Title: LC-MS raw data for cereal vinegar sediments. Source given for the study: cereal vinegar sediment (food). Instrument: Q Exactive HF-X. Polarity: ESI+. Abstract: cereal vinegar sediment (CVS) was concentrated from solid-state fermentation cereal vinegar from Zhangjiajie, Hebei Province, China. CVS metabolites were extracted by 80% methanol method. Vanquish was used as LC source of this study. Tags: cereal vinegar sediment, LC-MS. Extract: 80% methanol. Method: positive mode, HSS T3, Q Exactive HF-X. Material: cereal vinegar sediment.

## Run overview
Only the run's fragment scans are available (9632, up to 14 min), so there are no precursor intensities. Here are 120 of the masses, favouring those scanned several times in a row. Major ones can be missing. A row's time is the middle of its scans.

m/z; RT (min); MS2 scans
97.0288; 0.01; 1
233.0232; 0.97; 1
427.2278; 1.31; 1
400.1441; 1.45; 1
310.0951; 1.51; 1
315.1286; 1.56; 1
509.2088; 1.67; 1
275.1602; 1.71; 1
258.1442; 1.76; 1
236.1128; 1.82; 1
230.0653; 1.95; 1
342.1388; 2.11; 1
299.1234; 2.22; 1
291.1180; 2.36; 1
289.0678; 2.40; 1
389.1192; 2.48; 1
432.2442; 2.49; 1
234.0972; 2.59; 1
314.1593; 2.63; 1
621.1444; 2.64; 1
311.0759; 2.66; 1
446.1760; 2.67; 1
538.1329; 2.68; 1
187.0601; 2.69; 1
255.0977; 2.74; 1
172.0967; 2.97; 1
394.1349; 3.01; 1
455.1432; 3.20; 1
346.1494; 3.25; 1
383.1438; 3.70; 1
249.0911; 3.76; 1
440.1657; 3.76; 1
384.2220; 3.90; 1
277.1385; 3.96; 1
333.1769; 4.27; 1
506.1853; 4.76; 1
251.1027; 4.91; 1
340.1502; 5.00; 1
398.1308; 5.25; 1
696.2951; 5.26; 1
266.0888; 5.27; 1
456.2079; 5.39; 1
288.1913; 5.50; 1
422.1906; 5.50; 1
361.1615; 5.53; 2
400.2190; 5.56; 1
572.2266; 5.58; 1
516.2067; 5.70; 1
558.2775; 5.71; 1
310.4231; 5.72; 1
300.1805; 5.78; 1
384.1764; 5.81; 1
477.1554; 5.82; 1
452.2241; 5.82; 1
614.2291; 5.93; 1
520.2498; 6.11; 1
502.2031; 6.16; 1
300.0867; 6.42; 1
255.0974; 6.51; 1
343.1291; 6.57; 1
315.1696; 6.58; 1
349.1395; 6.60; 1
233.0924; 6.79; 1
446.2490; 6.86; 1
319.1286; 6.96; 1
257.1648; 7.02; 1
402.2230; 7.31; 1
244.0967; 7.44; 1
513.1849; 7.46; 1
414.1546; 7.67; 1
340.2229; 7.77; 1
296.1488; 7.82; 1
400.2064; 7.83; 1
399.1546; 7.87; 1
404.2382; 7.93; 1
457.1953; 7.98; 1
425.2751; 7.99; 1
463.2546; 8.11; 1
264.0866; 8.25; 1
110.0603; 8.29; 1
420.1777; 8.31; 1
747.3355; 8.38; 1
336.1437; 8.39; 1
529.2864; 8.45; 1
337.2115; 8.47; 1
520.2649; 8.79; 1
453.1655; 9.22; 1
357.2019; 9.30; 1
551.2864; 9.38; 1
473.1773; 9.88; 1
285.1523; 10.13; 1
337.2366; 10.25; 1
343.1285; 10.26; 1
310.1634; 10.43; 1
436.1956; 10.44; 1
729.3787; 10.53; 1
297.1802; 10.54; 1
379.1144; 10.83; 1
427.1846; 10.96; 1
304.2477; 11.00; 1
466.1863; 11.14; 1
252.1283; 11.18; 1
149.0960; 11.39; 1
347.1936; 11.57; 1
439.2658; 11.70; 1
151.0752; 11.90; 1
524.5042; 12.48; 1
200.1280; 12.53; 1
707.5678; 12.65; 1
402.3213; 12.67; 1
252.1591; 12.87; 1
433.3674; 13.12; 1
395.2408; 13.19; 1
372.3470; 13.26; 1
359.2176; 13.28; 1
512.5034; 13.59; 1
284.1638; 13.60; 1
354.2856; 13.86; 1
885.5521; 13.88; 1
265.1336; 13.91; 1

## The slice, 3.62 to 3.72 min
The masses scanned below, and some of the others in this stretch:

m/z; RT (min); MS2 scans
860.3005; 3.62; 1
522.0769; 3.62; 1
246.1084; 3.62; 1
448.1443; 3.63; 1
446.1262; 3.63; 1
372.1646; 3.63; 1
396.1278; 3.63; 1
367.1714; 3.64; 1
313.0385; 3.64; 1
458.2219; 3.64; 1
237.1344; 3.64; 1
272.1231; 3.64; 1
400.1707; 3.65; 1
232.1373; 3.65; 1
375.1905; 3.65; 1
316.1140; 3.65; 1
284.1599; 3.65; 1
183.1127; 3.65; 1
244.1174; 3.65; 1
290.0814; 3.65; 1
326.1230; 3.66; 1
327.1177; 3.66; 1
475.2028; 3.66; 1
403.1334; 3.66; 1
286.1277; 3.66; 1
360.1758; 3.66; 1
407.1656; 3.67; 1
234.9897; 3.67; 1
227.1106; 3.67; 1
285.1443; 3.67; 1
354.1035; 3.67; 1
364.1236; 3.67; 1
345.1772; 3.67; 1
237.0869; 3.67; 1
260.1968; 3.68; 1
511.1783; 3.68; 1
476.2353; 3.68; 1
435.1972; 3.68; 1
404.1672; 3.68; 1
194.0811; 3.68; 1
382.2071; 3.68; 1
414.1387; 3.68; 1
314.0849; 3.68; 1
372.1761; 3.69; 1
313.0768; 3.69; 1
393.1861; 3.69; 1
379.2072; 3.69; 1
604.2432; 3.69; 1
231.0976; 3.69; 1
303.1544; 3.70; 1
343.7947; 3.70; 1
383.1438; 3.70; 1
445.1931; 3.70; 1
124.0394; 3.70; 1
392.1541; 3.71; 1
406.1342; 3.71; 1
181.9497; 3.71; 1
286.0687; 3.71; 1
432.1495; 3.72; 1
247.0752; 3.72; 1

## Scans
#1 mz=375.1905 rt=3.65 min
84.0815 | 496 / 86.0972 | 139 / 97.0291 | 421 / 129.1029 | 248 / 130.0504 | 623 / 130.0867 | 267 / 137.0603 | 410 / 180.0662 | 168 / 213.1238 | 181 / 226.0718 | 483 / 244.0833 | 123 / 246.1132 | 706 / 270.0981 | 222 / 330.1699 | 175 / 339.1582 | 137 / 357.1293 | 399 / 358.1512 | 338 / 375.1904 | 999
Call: Neutral losses: CH3NO to 330.1699. Formula candidates: C20H27N2O5+ 0.69. Top candidate: [M+H]+ of C20H26N2O5. Under C20H27N2O5+: fragments: 246.1132 C14H16NO3+, 226.0718 C10H12NO5+, 213.1238 C10H17N2O3+, 180.0662 C9H10NO3+, 137.0603 C8H9O2+, 130.0867 C6H12NO2+, 130.0504 C5H8NO3+, 129.1029 C6H13N2O+, 97.0291 C5H5O2+, 86.0972 C5H12N+, 84.0815 C5H10N+.

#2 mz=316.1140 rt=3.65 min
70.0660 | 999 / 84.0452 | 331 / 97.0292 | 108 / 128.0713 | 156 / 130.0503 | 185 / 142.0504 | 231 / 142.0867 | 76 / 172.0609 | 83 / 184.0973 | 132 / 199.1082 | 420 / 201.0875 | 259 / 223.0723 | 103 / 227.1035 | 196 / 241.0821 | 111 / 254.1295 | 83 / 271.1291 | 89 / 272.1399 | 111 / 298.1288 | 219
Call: Formula only (level 4): C12H17N3O7, [M+H]+.
Assigned peaks:
70.0660 C4H8N+
84.0452 C4H6NO+
97.0292 C5H5O2+
128.0713 C6H10NO2+
130.0503 C5H8NO3+
142.0504 C6H8NO3+
142.0867 C7H12NO2+
172.0609 C7H10NO4+
184.0973 C9H14NO3+
199.1082 C9H15N2O3+
201.0875 C8H13N2O4+
223.0723 C10H11N2O4+
227.1035 C10H15N2O4+
241.0821 C10H13N2O5+

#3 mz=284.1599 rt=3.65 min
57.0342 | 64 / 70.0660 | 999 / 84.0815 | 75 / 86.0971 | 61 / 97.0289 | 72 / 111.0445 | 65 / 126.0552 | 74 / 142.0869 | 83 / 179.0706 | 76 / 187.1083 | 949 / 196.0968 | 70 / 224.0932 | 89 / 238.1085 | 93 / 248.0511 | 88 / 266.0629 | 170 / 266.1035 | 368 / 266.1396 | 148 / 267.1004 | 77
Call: Composition C13H22N3O4+; not identified further. This ion alone may not settle the call. (p = 0.90).
Assigned peaks:
57.0342 C3H5O+
70.0660 C4H8N+
84.0815 C5H10N+
86.0971 C5H12N+
97.0289 C5H5O2+
111.0445 C6H7O2+
126.0552 C6H8NO2+
142.0869 C7H12NO2+
179.0706 C10H11O3+
187.1083 C8H15N2O3+
196.0968 C10H14NO3+
224.0932 C11H14NO4+
238.1085 C12H16NO4+

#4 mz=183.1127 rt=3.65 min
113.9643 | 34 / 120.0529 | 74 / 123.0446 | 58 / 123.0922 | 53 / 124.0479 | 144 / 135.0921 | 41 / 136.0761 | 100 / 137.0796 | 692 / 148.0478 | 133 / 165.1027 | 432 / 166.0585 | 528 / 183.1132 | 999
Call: Best ion formula, uncertain: C9H15N2O2+.

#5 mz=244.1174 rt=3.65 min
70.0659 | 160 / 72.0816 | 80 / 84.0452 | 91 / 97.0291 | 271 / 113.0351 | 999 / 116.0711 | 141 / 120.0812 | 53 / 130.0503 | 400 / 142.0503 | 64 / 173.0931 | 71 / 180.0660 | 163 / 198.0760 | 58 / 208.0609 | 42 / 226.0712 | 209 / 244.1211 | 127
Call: Composition C11H18NO5+; not identified further. A better scan would help confirm this.

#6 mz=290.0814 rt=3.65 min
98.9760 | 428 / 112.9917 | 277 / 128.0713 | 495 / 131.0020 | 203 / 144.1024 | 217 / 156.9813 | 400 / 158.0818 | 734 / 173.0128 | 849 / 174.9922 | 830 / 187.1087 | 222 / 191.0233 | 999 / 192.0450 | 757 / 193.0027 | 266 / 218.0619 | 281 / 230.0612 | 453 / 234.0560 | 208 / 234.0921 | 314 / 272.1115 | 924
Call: Neutral losses: C2H4O2 to 230.0612. Small ions: 158.0818 C7H12NO3+, 144.1024 C7H14NO2+, 128.0713 C6H10NO2+.

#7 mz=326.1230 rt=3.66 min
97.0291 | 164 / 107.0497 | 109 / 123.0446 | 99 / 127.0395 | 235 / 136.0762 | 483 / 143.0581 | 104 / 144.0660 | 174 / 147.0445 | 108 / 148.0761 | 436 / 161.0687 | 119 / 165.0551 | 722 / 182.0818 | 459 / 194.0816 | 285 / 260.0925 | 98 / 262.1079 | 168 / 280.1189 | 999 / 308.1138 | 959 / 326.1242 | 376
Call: Composition C15H20NO7+; not identified further. (p = 1.00).
Assigned peaks:
97.0291 C5H5O2+
107.0497 C7H7O+
123.0446 C7H7O2+
127.0395 C6H7O3+
136.0762 C8H10NO+
144.0660 C6H10NO3+
147.0445 C9H7O2+
148.0761 C9H10NO+
165.0551 C9H9O3+
182.0818 C9H12NO3+
194.0816 C10H12NO3+
260.0925 C14H14NO4+
262.1079 C14H16NO4+
280.1189 C14H18NO5+
308.1138 C15H18NO6+
326.1242 precursor

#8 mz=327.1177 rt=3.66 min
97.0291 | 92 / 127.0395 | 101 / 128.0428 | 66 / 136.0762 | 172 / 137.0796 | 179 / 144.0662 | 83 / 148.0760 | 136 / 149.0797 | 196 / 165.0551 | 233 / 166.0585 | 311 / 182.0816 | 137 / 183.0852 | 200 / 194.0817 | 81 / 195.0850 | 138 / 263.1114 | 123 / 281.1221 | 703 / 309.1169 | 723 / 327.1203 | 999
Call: Small ions: 144.0662 C6H10NO3+, 136.0762 C8H10NO+, 127.0395 C6H7O3+, 97.0291 C5H5O2+.

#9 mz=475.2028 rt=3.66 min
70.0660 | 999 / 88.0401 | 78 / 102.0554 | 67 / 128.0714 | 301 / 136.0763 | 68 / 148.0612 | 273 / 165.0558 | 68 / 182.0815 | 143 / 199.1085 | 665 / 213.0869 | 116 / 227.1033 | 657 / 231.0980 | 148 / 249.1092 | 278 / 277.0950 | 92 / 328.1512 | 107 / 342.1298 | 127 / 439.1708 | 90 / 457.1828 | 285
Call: Ion C19H31N4O10+, likely [M+H]+ of C19H30N4O10; structure open. (p = 0.97). Likely class: Polypeptides.
Assigned peaks:
70.0660 C4H8N+
88.0401 C3H6NO2+
102.0554 C4H8NO2+
128.0714 C6H10NO2+
136.0763 C8H10NO+
148.0612 C5H10NO4+
165.0558 C9H9O3+
182.0815 C9H12NO3+
199.1085 C9H15N2O3+
227.1033 C10H15N2O4+
231.0980 C9H15N2O5+
249.1092 C9H17N2O6+
328.1512 C14H22N3O6+

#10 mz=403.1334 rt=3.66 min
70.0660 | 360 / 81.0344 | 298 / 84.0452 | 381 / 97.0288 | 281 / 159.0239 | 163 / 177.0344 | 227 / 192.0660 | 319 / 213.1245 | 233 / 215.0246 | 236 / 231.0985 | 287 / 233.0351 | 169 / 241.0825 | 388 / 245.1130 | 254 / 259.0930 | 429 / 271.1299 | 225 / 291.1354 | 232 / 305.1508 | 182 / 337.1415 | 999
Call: Neutral losses: C6H10O5 to 241.0825. Small ions: 97.0288 C5H5O2+, 84.0452 C4H6NO+, 70.0660 C4H8N+.

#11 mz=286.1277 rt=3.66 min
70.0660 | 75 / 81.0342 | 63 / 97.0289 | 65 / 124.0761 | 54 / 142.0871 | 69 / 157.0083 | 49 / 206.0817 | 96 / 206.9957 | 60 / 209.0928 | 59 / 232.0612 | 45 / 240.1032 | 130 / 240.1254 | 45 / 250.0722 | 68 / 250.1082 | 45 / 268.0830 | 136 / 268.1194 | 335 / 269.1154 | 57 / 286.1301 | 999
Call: Best ion formula, uncertain: C13H20NO6+. A better scan would help confirm this. (p = 0.74).
Assigned peaks:
70.0660 C4H8N+
81.0342 C5H5O+
97.0289 C5H5O2+
124.0761 C7H10NO+
142.0871 C7H12NO2+
206.0817 C11H12NO3+
250.1082 C13H16NO4+
268.1194 C13H18NO5+
286.1301 precursor

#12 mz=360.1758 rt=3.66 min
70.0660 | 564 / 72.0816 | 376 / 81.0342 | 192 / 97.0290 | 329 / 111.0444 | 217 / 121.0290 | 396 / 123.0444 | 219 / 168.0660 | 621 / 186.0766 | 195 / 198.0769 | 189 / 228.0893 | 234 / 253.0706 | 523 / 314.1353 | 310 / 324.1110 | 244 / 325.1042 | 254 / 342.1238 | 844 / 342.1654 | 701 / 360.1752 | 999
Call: Neutral losses: C2H6O to 314.1353. Small ions: 168.0660 C8H10NO3+, 123.0444 C7H7O2+, 111.0444 C6H7O2+, 97.0290 C5H5O2+, 81.0342 C5H5O+, 72.0816 C4H10N+.

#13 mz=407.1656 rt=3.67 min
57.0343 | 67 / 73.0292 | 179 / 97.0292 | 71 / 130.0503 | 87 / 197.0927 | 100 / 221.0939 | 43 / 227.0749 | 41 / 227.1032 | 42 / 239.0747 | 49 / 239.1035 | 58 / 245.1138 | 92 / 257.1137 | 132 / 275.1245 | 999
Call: Ion C16H27N2O10+, likely [M+H]+ of C16H26N2O10; structure open. (p = 0.98).
Assigned peaks:
57.0343 C3H5O+
73.0292 C3H5O2+
97.0292 C5H5O2+
130.0503 C5H8NO3+
197.0927 C9H13N2O3+
221.0939 C11H13N2O3+
227.1032 C10H15N2O4+
239.1035 C11H15N2O4+
245.1138 C10H17N2O5+
257.1137 C11H17N2O5+
275.1245 C11H19N2O6+

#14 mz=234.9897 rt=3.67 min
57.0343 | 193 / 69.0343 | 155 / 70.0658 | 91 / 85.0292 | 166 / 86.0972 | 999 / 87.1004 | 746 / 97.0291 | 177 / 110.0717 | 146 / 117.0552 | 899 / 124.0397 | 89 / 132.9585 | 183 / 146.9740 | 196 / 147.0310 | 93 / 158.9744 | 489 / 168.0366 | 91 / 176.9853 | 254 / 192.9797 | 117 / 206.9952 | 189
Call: Neutral losses: CO to 206.9952, C2H2O to 192.9797. Small ions: 97.0291 C5H5O2+, 85.0292 C4H5O2+, 69.0343 C4H5O+.

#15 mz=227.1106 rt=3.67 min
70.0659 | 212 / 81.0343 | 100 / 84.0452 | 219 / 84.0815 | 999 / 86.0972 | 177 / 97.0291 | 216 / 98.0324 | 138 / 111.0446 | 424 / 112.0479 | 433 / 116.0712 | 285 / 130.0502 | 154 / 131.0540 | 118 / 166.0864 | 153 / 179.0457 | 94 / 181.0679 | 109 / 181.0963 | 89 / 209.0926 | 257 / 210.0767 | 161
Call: Small ions: 130.0502 C5H8NO3+, 116.0712 C5H10NO2+, 111.0446 C6H7O2+, 97.0291 C5H5O2+, 84.0452 C4H6NO+, 81.0343 C5H5O+, 70.0659 C4H8N+.

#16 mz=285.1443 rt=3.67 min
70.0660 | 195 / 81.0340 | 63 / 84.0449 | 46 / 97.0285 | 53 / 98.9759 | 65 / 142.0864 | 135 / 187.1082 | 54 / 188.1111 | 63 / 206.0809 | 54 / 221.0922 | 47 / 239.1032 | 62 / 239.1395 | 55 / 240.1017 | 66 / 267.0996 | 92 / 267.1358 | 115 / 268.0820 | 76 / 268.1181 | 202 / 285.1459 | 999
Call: Composition C13H21N2O5+; not identified further. (p = 0.96).
Assigned peaks:
70.0660 C4H8N+
81.0340 C5H5O+
84.0449 C4H6NO+
97.0285 C5H5O2+
142.0864 C7H12NO2+
187.1082 C8H15N2O3+
221.0922 C11H13N2O3+
239.1032 C11H15N2O4+
239.1395 C12H19N2O3+
267.1358 C13H19N2O4+
285.1459 precursor

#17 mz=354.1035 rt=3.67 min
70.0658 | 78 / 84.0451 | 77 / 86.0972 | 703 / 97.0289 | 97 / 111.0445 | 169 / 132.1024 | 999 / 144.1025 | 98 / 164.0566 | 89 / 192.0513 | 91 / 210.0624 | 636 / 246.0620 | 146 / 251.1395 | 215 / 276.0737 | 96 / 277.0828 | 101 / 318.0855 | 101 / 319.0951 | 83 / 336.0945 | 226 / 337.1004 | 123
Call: Neutral losses: H2O to 336.0945. Formula candidates: C12H20NO11+ 0.82. Under C12H20NO11+: fragment formulas: 336.0945 C12H18NO10+, 246.0620 C9H12NO7+, 210.0624 C6H12NO7+, 192.0513 C6H10NO6+, 164.0566 C5H10NO5+, 144.1025 C7H14NO2+, 132.1024 C6H14NO2+, 111.0445 C6H7O2+, 97.0289 C5H5O2+, 86.0972 C5H12N+, 84.0451 C4H6NO+, 70.0658 C4H8N+.

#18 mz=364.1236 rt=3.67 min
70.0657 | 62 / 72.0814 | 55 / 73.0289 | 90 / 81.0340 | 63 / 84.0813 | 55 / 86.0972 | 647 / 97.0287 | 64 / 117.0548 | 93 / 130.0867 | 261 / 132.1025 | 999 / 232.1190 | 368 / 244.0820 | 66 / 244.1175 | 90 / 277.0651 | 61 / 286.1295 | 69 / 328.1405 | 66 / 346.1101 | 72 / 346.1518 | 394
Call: Best ion formula, uncertain: C14H22NO10+. (p = 0.56).
Assigned peaks:
70.0657 C4H8N+
72.0814 C4H10N+
73.0289 C3H5O2+
81.0340 C5H5O+
84.0813 C5H10N+
86.0972 C5H12N+
97.0287 C5H5O2+
117.0548 C5H9O3+
130.0867 C6H12NO2+
132.1025 C6H14NO2+
232.1190 C10H18NO5+
244.0820 C10H14NO6+
286.1295 C13H20NO6+

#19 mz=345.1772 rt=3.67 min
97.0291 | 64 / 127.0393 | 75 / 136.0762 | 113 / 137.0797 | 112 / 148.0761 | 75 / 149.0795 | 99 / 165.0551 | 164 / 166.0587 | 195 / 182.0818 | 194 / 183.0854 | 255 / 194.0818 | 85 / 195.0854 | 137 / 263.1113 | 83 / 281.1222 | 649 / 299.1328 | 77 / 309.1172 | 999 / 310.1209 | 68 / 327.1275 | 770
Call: Small ions: 136.0762 C8H10NO+, 127.0393 C6H7O3+, 97.0291 C5H5O2+.

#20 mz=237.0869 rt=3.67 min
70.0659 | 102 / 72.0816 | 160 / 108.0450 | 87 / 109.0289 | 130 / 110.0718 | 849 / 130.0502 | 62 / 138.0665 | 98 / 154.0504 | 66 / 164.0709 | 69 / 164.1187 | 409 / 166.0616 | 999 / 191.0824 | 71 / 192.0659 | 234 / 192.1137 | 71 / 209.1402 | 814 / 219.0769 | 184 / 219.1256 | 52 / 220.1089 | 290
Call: Best ion formula, uncertain: C11H13N2O4+. The call may need more than this one scan.

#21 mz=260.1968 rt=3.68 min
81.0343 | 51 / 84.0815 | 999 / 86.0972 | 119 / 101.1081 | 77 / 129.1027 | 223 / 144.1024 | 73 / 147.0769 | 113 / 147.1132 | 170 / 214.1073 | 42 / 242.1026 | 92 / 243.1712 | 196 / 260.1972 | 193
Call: Ion C12H26N3O3+, likely [M+H]+ of C12H25N3O3; structure open. (p = 0.95).
Assigned peaks:
81.0343 C5H5O+
84.0815 C5H10N+
86.0972 C5H12N+
101.1081 C5H13N2+
129.1027 C6H13N2O+
144.1024 C7H14NO2+
147.0769 C5H11N2O3+
147.1132 C6H15N2O2+
243.1712 C12H23N2O3+
260.1972 precursor
Possible structures for C12H25N3O3 [M+H]+ (probability):
Lysyl-Isoleucine, CCC(C)C(NC(=O)C(N)CCCCN)C(=O)O (9%)
isoleucyl-lysine, CCC(C)C(N)C(=O)NC(CCCCN)C(=O)O (5%)
H-Lys-Leu-OH, CC(C)CC(NC(=O)C(N)CCCCN)C(=O)O (5%)
6-amino-2-(2-aminohexanoylamino)hexanoic acid, CCCCC(N)C(=O)NC(CCCCN)C(=O)O (3%)
not listed (78%)

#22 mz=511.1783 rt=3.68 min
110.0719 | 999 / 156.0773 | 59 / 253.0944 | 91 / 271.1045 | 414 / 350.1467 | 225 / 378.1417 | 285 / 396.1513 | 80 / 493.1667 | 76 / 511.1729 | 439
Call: Ion C20H27N6O10+, likely [M+H]+ of C20H26N6O10; structure open. (p = 0.92).
Assigned peaks:
110.0719 C5H8N3+
156.0773 C6H10N3O2+
253.0944 C10H13N4O4+
Possible structures (probability):
O=C(O)CCC(NC(=O)C1CCC(=O)N1)C(=O)NC(Cc1cnc[nH]1)C(=O)NC(CC(=O)O)C(=O)O as [M+H]+ (in silico) (8%)
NC(CCC(=O)O)C(=O)NC(CCC(=O)O)C(=O)NC(Cc1cnc[nH]1)C(=O)NC(CC(=O)O)C(=O)O as [M+H-H2O]+ (in silico) (4%)
not listed (88%)

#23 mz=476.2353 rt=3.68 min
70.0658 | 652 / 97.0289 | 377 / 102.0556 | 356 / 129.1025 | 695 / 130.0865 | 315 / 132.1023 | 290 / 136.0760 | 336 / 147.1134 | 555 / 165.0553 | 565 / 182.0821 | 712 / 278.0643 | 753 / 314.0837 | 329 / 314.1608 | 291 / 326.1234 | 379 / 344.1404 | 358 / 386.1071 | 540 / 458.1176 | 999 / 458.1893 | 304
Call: Small ions: 147.1134 C6H15N2O2+, 136.0760 C8H10NO+, 132.1023 C6H14NO2+, 130.0865 C6H12NO2+, 129.1025 C6H13N2O+, 102.0556 C4H8NO2+, 97.0289 C5H5O2+, 70.0658 C4H8N+.

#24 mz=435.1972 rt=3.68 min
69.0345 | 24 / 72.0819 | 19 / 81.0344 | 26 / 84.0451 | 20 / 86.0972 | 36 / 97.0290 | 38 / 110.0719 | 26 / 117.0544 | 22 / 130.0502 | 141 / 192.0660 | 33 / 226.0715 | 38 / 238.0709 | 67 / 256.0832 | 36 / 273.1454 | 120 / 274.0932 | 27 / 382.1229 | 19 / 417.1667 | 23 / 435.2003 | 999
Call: Neutral losses: C6H10O5 to 273.1454. Small ions: 130.0502 C5H8NO3+, 110.0719 C5H8N3+, 97.0290 C5H5O2+, 86.0972 C5H12N+, 84.0451 C4H6NO+.

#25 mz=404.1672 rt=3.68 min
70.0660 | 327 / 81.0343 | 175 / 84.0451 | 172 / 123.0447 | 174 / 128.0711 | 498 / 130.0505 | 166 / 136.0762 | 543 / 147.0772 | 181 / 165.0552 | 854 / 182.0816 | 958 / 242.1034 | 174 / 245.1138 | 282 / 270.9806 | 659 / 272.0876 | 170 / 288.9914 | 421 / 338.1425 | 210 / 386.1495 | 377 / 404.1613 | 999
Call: Small ions: 147.0772 C5H11N2O3+, 136.0762 C8H10NO+, 130.0505 C5H8NO3+, 128.0711 C6H10NO2+, 123.0447 C7H7O2+, 84.0451 C4H6NO+, 81.0343 C5H5O+, 70.0660 C4H8N+.

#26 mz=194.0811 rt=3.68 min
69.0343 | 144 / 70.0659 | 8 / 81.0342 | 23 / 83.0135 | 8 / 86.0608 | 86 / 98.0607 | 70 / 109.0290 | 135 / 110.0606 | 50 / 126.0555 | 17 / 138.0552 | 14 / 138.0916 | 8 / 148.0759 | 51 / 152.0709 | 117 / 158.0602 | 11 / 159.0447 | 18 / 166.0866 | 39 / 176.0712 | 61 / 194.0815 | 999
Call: Composition C10H12NO3+; not identified further. (p = 1.00).
Assigned peaks:
69.0343 C4H5O+
70.0659 C4H8N+
81.0342 C5H5O+
83.0135 C4H3O2+
86.0608 C4H8NO+
98.0607 C5H8NO+
109.0290 C6H5O2+
110.0606 C6H8NO+
126.0555 C6H8NO2+
138.0552 C7H8NO2+
138.0916 C8H12NO+
148.0759 C9H10NO+
152.0709 C8H10NO2+
158.0602 C10H8NO+
159.0447 C10H7O2+
166.0866 C9H12NO2+
176.0712 C10H10NO2+
194.0815 precursor

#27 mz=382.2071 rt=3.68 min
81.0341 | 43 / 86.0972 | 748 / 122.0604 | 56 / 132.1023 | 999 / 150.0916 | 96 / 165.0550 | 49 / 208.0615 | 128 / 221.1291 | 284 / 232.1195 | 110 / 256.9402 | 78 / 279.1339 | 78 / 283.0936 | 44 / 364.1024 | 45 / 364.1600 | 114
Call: Formula candidates: C16H32NO9+ 0.57. Under C16H32NO9+: fragment formulas: 232.1195 C10H18NO5+, 208.0615 C10H10NO4+, 165.0550 C9H9O3+, 150.0916 C9H12NO+, 81.0341 C5H5O+.

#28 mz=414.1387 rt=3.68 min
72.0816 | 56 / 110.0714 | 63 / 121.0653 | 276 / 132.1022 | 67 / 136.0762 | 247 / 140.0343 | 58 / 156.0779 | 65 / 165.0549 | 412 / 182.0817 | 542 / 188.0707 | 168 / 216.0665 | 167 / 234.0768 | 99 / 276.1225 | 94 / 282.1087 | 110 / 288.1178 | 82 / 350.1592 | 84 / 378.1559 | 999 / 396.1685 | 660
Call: Small ions: 156.0779 C6H10N3O2+, 140.0343 C6H6NO3+, 136.0762 C8H10NO+, 132.1022 C6H14NO2+, 121.0653 C8H9O+, 110.0714 C5H8N3+, 72.0816 C4H10N+.

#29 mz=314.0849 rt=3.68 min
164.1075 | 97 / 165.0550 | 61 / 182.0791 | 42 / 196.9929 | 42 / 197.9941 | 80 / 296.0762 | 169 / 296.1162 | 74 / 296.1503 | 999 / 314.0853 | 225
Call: Neutral losses: H2O to 296.0762.

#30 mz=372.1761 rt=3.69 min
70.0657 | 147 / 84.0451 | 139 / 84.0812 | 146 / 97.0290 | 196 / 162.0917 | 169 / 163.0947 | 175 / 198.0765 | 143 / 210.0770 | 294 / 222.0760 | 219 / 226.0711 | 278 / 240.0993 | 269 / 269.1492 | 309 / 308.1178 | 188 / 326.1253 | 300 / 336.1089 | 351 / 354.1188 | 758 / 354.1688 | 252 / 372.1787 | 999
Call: Composition C16H26N3O7+; not identified further. This ion alone may not settle the call. (p = 0.94).
Assigned peaks:
70.0657 C4H8N+
84.0451 C4H6NO+
84.0812 C5H10N+
97.0290 C5H5O2+
162.0917 C10H12NO+
198.0765 C9H12NO4+
210.0770 C10H12NO4+
226.0711 C10H12NO5+
240.0993 C10H14N3O4+
326.1253 C15H20NO7+
354.1688 C16H24N3O6+
372.1787 precursor

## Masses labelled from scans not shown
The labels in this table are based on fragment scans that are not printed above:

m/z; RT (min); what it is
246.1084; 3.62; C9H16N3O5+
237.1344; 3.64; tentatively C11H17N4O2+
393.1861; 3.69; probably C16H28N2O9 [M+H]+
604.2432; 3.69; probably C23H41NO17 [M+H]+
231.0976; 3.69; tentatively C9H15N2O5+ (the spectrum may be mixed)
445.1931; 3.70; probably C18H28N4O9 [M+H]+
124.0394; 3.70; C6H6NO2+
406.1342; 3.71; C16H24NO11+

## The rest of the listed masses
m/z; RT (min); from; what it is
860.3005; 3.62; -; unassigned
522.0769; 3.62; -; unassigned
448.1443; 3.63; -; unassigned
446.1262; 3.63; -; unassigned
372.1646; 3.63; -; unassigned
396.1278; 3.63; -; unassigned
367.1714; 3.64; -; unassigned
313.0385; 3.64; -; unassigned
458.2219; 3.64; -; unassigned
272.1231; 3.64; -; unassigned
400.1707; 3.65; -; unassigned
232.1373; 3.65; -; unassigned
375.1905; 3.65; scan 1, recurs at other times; unassigned (perhaps background, or a peak's tail)
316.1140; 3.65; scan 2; probably C12H17N3O7 [M+H]+
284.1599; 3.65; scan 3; probably C13H22N3O4+
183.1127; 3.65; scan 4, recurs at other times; tentatively C9H15N2O2+ (perhaps background, or a peak's tail)
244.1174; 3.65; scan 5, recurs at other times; probably C11H18NO5+ (perhaps background, or a peak's tail)
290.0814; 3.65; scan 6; unassigned
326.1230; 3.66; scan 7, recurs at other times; C15H20NO7+ (perhaps background, or a peak's tail)
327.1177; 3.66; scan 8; unassigned
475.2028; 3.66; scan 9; probably C19H30N4O10 [M+H]+
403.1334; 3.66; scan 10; unassigned
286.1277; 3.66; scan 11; tentatively C13H20NO6+
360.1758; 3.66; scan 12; unassigned
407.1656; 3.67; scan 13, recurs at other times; probably C16H26N2O10 [M+H]+ (perhaps background, or a peak's tail)
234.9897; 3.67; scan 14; unassigned
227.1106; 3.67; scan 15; unassigned
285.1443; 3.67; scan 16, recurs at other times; C13H21N2O5+ (perhaps background, or a peak's tail)
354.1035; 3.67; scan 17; unassigned
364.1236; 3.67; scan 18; tentatively C14H22NO10+
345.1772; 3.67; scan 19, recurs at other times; unassigned (perhaps background, or a peak's tail)
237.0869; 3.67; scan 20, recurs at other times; tentatively C11H13N2O4+ (perhaps background, or a peak's tail)
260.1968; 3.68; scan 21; probably C12H25N3O3 [M+H]+
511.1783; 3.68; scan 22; probably C20H26N6O10 [M+H]+
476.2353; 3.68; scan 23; unassigned
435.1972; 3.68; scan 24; unassigned
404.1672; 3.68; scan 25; unassigned
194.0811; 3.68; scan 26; C10H12NO3+
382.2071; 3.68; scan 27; unassigned
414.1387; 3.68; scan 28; unassigned
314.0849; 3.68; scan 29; unassigned
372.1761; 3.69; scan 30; probably C16H26N3O7+
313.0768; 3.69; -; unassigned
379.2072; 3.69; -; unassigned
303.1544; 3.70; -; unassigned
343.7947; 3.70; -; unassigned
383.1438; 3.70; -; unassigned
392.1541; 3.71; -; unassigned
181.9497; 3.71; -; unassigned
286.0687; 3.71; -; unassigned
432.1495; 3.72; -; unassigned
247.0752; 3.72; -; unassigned